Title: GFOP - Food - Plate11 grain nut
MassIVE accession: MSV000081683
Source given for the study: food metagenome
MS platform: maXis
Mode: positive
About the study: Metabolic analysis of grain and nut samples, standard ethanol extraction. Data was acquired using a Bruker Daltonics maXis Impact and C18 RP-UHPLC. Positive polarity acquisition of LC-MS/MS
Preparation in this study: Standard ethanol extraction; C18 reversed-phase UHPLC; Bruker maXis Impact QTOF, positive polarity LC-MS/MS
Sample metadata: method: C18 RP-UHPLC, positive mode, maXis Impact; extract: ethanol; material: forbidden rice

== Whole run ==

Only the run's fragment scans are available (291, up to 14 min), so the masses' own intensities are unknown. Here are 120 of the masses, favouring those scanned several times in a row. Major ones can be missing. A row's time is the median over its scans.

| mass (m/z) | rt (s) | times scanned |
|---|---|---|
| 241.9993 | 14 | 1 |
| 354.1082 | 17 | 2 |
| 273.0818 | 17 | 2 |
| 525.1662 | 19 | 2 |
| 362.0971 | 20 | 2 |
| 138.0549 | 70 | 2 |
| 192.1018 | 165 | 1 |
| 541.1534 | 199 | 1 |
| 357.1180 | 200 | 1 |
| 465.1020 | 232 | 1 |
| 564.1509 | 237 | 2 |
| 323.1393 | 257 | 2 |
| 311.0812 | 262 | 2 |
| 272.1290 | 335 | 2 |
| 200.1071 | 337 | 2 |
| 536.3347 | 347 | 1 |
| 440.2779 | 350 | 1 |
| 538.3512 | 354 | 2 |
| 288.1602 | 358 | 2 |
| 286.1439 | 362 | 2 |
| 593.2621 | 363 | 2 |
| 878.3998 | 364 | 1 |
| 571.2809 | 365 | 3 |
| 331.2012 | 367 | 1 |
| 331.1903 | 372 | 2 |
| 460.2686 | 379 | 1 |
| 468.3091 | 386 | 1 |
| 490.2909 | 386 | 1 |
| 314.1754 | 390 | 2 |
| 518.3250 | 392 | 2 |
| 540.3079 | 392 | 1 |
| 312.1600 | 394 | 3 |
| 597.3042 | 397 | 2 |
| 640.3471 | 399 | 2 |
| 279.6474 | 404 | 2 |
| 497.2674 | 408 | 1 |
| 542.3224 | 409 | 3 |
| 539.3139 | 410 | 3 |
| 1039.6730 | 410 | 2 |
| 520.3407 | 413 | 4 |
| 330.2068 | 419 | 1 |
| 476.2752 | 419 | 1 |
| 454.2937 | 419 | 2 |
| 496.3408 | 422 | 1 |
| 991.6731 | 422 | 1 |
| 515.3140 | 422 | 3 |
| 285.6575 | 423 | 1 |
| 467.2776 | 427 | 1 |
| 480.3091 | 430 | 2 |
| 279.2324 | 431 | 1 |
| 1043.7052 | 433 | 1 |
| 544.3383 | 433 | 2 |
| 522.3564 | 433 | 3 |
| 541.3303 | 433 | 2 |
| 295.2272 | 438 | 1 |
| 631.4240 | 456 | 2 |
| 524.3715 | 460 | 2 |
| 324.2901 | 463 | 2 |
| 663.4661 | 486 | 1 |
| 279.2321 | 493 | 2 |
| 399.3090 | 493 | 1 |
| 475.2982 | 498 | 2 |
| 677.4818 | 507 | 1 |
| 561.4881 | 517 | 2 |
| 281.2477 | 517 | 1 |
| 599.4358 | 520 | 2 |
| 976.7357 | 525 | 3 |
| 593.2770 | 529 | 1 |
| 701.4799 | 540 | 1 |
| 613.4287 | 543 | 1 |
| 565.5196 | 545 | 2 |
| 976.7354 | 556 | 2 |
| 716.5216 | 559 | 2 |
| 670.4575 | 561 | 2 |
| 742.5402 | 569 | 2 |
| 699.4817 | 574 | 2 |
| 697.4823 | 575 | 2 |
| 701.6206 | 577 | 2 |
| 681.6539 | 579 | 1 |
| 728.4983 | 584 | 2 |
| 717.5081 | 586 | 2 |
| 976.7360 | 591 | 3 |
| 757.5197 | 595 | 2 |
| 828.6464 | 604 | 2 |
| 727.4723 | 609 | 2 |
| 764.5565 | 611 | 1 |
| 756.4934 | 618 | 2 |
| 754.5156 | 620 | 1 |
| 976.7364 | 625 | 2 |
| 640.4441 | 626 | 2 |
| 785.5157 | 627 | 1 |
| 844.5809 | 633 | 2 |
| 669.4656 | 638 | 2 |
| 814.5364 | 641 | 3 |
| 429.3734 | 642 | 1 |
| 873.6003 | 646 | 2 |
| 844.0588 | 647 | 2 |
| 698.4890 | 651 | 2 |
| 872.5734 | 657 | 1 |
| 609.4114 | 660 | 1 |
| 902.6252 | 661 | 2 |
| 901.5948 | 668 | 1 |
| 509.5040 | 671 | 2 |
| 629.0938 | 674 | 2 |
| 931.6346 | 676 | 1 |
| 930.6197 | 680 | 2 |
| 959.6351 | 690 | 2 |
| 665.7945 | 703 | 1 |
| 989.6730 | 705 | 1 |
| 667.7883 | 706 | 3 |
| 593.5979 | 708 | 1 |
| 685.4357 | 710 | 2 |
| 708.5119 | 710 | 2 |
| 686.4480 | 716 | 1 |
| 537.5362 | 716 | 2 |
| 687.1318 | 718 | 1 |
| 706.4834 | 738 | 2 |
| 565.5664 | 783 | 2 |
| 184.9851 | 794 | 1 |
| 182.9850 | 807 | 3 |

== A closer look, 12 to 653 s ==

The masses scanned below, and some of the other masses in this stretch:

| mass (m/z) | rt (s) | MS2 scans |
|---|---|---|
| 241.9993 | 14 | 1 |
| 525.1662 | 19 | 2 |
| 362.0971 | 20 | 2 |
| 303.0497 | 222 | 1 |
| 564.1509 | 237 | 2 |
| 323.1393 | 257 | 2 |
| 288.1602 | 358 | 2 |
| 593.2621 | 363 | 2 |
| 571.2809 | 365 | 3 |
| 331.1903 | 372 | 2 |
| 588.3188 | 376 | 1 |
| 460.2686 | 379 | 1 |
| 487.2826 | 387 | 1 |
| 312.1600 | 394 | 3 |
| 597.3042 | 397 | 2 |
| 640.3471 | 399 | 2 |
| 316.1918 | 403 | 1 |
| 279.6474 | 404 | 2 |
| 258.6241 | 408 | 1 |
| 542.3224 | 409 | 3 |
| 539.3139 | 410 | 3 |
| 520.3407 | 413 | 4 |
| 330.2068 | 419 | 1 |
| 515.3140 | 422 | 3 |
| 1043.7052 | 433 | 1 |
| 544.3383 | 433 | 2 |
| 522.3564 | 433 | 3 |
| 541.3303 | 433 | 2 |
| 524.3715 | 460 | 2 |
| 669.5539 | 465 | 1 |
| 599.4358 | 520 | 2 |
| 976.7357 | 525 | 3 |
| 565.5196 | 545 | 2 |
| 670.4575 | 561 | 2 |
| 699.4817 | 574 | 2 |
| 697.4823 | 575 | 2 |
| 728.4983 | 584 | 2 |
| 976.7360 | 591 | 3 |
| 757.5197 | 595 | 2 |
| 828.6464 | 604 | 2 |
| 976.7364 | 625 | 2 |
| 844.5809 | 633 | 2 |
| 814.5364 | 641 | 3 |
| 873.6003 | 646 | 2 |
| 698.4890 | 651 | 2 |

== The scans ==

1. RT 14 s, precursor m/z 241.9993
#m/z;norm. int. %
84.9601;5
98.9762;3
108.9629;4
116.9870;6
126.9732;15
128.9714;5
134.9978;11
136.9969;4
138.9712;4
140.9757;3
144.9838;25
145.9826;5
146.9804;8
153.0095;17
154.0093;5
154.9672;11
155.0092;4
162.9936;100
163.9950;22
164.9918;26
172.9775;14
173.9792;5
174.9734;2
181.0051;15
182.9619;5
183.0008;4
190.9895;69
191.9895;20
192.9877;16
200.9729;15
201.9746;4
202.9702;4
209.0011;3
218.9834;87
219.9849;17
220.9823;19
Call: Likely inorganic or metal-containing ion.

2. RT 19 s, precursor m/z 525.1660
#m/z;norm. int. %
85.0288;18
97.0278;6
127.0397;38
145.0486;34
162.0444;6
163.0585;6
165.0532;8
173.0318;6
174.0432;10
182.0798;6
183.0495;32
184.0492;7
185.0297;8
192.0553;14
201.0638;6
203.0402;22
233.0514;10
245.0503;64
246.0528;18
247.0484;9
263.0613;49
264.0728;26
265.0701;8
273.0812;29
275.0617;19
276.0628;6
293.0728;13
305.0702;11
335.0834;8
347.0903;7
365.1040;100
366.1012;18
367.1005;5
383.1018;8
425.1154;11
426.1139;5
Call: Small ions: 127.0397 C6H7O3+, 85.0288 C4H5O2+. No confident formula. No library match.

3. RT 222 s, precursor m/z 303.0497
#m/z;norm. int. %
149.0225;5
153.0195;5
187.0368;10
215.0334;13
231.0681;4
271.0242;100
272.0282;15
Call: Ion formula probably C15H11O7+.
Annotated peaks:
149.0225: C8H5O3+
215.0334: C12H7O4+ (loss of C3H4O3)

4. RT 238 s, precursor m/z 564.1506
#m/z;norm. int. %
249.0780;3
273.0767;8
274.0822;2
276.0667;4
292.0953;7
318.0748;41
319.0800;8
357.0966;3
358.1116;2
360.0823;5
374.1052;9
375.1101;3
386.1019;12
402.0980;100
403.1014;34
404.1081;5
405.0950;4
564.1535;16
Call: Mass differences fit C6H10O5 to 402.0980. Candidate ion formulas, none certain: C27H27NNaO11+ 0.10. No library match.

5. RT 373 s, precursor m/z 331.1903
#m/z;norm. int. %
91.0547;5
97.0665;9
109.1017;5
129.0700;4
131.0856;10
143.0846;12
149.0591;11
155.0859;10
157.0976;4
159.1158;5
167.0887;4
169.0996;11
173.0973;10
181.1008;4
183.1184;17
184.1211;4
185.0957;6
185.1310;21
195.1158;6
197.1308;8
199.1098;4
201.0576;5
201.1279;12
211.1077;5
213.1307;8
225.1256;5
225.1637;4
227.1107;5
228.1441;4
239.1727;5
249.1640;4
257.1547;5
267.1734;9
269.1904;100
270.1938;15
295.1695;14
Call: Mass differences fit 2 H2O to 295.1695. Small ions: 155.0859 C12H11+, 131.0856 C10H11+. No confident formula. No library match.

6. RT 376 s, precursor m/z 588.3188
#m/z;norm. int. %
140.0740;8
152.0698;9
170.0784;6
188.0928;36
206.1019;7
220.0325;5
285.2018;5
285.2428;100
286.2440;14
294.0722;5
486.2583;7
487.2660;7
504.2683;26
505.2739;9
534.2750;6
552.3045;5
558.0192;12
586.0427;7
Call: Ion formula probably C25H51NO12P+.
Annotated peaks:
152.0698: C8H10NO2+
188.0928: C8H14NO4+
206.1019: C8H16NO5+
285.2428: C17H33O3+
487.2660: C21H44O10P+

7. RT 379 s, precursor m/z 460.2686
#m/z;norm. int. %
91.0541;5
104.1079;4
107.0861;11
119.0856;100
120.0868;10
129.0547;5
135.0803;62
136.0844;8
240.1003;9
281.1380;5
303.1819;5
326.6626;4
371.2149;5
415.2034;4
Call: Small ions: 119.0856 C9H11+, 107.0861 C8H11+. Candidate ion formulas, none certain: C26H38NO6+ 0.18. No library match.

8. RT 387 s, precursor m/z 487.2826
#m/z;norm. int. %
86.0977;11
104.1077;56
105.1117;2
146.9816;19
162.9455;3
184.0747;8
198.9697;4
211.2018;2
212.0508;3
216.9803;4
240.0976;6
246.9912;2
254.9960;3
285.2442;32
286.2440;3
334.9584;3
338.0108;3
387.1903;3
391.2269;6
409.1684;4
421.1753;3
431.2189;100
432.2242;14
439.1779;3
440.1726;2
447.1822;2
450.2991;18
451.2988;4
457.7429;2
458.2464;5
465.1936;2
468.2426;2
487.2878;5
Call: Mass differences fit C4H8 to 431.2189. Small ions: 104.1077 C5H14NO+. Commonly read as 104.1077 (choline), though other structures fit. No confident formula. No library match.

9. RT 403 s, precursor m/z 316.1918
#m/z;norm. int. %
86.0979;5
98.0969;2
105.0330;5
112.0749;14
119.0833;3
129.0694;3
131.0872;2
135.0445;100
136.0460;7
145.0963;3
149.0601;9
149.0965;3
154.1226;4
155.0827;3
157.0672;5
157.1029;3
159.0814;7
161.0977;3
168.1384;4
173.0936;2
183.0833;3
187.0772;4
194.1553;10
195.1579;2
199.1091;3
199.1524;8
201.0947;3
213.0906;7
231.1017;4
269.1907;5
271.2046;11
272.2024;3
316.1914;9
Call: Likely piperettine, O=C(CCCCC=Cc1ccc2c(c1)OCO2)N1CCCCC1 (C19H25NO3, [M+H]+). Likely class: Benzodioxoles.
Annotated peaks:
105.0330: C7H5O+
112.0749: C6H10NO+
135.0445: C8H7O2+
149.0601: C9H9O2+
154.1226: C9H16NO+
159.0814: C11H11O+
168.1384: C10H18NO+
213.0906: C14H13O2+
316.1914: C19H26NO3+ (precursor)
Structure candidates for C19H25NO3 [M+H]+, most likely first:
piperettine, O=C(CCCCC=Cc1ccc2c(c1)OCO2)N1CCCCC1 0.77
something else 0.23

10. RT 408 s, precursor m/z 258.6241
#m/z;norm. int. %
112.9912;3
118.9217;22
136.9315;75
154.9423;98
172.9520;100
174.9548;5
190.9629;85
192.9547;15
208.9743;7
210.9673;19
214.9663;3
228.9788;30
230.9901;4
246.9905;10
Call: Likely inorganic or metal-containing ion.

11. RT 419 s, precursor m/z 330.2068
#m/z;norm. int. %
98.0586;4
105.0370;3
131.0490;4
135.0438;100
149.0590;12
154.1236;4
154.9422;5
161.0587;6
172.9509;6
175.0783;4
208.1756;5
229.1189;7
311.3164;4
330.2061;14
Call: Candidate ion formulas, none certain: C20H28NO3+ 0.46. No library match.

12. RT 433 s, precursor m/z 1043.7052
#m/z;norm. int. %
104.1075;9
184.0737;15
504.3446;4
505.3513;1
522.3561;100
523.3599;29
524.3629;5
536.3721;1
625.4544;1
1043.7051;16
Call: Composition C52H105N2O14P2+; not identified further. Some main peaks are unassigned, so the spectrum may be mixed.

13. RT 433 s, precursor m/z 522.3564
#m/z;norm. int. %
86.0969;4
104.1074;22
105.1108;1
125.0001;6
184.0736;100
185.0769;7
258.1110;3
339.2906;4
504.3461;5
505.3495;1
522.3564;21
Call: Fragments are those of a lysophosphatidylcholine. Mass fits LPC 18:1, C26H52NO7P, as [M+H]+.
Annotated peaks:
104.1074: C5H14NO+
125.0001: C2H6O4P+
184.0736: C5H15NO4P+
339.2906: C21H39O3+
504.3461: C26H51NO6P+ (loss of H2O)
522.3564: C26H53NO7P+ (precursor)

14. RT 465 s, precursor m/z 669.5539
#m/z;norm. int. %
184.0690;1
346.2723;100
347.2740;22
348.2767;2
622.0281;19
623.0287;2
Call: Ion formula probably C40H74N2NaO4+.
Annotated peaks:
346.2723: C20H37NNaO2+

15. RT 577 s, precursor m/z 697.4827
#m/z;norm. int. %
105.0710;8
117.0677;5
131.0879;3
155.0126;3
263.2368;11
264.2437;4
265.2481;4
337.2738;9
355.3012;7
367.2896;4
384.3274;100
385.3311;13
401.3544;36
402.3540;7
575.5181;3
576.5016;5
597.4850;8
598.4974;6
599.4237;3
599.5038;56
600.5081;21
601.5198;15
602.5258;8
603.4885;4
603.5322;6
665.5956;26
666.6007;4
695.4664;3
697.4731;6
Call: Ion formula probably C39H70O8P+.

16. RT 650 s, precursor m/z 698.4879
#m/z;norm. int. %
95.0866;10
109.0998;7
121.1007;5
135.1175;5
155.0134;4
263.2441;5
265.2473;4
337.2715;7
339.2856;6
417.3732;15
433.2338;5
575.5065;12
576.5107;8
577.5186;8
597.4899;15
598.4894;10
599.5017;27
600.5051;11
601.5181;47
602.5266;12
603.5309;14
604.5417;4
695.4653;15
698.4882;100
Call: Small ions: 135.1175 C10H15+, 121.1007 C9H13+. No confident formula. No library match.

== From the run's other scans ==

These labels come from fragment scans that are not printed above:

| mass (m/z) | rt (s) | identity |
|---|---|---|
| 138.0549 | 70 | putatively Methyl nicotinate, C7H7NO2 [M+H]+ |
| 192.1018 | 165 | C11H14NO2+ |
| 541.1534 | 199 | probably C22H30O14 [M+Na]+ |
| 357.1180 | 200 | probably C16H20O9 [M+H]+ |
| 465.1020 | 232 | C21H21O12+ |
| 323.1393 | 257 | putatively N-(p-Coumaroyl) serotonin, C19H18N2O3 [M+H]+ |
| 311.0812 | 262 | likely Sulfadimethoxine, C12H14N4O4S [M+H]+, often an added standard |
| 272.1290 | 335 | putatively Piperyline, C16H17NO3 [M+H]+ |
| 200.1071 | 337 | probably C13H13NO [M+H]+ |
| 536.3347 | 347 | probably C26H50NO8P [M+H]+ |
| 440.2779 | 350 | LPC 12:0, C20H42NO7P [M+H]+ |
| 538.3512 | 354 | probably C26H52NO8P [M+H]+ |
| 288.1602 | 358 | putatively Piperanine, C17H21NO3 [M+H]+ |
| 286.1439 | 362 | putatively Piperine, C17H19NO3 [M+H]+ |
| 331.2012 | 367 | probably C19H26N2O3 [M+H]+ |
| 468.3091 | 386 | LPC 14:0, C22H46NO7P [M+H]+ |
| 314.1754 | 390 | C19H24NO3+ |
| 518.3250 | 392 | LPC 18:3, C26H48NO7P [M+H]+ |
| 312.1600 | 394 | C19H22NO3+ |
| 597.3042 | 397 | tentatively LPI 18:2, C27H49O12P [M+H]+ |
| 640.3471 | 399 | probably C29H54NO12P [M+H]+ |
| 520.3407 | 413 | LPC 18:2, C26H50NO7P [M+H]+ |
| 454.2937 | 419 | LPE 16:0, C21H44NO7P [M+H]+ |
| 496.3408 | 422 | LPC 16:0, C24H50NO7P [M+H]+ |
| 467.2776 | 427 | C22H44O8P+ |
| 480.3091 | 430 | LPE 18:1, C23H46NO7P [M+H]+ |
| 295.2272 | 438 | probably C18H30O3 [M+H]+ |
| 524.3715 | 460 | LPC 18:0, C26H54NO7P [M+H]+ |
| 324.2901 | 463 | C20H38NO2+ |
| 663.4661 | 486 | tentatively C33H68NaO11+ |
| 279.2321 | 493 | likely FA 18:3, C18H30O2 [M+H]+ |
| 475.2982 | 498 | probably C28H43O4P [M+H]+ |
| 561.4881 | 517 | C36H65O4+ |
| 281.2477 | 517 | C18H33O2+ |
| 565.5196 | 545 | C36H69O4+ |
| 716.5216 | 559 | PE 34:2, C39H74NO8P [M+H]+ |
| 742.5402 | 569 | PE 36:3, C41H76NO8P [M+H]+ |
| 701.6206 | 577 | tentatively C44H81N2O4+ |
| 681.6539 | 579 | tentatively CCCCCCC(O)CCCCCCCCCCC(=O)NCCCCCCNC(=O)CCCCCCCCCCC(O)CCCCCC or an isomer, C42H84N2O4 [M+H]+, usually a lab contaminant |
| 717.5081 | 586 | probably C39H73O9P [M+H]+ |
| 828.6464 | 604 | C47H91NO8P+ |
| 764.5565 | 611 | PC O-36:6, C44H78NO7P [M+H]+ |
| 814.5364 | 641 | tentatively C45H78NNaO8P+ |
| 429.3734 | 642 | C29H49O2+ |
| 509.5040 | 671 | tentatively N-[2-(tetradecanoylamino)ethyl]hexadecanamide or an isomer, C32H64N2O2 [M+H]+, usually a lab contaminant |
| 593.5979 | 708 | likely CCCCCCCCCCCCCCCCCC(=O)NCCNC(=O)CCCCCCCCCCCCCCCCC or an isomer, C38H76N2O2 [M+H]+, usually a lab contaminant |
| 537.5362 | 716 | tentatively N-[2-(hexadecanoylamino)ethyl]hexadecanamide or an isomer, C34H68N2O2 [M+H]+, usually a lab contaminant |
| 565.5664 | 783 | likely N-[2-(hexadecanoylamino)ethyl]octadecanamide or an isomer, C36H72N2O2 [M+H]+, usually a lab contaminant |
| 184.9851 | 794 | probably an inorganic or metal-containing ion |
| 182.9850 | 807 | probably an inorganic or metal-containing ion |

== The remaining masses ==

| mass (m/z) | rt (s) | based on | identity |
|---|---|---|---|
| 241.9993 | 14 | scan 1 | probably an inorganic or metal-containing ion |
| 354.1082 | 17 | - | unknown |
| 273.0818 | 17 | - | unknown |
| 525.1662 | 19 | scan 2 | unknown |
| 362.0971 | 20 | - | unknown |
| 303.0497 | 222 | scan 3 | tentatively C15H11O7+ |
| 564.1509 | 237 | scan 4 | unknown |
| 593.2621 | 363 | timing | probably [2M+Na]+ of the molecule that gives 286.1439 (putatively Piperine) |
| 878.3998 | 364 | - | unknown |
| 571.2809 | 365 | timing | probably [2M+H]+ of the molecule that gives 286.1439 (putatively Piperine) |
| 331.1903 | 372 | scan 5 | unknown |
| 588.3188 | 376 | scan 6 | tentatively C25H51NO12P+ |
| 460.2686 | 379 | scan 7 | unknown |
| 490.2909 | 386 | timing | probably [M+Na]+ of the molecule that gives 468.3091 (LPC 14:0) |
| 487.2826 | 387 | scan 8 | unknown |
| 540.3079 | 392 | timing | probably [M+Na]+ of the molecule that gives 518.3250 (LPC 18:3) |
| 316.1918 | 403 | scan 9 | likely piperettine, C19H25NO3 [M+H]+ |
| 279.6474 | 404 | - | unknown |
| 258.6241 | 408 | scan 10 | probably an inorganic or metal-containing ion |
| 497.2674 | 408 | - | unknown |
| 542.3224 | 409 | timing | probably [M+Na]+ of the molecule that gives 520.3407 (LPC 18:2) |
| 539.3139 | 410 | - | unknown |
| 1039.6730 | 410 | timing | probably [2M+H]+ of the molecule that gives 520.3407 (LPC 18:2) |
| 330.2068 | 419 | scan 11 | unknown |
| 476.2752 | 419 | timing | probably [M+Na]+ of the molecule that gives 454.2937 (LPE 16:0) |
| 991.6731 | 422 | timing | probably [2M+H]+ of the molecule that gives 496.3408 (LPC 16:0) |
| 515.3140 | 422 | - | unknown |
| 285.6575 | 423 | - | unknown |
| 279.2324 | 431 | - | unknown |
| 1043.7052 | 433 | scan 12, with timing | probably [2M+H]+ of the molecule that gives 522.3564 (LPC 18:1) |
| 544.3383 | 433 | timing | probably [M+Na]+ of the molecule that gives 522.3564 (LPC 18:1) |
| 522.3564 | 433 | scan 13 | LPC 18:1, C26H52NO7P [M+H]+ |
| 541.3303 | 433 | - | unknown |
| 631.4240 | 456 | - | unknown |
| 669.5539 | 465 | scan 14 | tentatively C40H74N2NaO4+ |
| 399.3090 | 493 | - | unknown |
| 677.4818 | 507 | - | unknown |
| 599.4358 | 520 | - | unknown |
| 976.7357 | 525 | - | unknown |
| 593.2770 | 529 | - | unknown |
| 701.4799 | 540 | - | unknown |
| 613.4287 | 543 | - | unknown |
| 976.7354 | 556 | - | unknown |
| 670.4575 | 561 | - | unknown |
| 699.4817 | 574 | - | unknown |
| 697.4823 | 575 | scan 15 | tentatively C39H70O8P+ |
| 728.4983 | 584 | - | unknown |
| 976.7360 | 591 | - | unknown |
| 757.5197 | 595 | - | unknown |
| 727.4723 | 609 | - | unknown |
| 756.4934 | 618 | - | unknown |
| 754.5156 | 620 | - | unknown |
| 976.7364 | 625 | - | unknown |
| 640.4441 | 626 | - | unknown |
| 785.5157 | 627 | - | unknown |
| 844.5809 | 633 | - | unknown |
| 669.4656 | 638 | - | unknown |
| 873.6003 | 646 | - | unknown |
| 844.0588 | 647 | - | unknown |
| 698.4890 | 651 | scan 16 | unknown |
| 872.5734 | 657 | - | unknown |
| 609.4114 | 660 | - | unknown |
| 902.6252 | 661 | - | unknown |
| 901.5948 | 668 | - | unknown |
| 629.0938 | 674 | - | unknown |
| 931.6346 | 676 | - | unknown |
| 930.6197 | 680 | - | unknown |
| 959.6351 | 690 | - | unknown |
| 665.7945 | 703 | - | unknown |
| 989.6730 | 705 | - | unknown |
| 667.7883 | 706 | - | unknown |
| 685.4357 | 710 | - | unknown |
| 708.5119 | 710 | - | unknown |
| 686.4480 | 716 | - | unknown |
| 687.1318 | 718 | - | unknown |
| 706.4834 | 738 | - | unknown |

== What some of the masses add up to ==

- At 362 s, 3 masses probably come from one molecule, putatively Piperine (C17H19NO3): 286.1439 [M+H]+, 571.2809 [2M+H]+ and 593.2621 [2M+Na]+.
- At 386 s, 2 masses probably come from one molecule, LPC 14:0 (C22H46NO7P): 468.3091 [M+H]+ and 490.2909 [M+Na]+.
- At 392 s, 2 masses probably come from one molecule, LPC 18:3 (C26H48NO7P): 518.3250 [M+H]+ and 540.3079 [M+Na]+.
- At 413 s, 3 masses probably come from one molecule, LPC 18:2 (C26H50NO7P): 520.3407 [M+H]+, 542.3224 [M+Na]+ and 1039.6730 [2M+H]+.
- At 419 s, 2 masses probably come from one molecule, LPE 16:0 (C21H44NO7P): 454.2937 [M+H]+ and 476.2752 [M+Na]+.
- At 422 s, 2 masses probably come from one molecule, LPC 16:0 (C24H50NO7P): 496.3408 [M+H]+ and 991.6731 [2M+H]+.
- At 433 s, 3 masses probably come from one molecule, LPC 18:1 (C26H52NO7P): 522.3564 [M+H]+, 544.3383 [M+Na]+ and 1043.7052 [2M+H]+.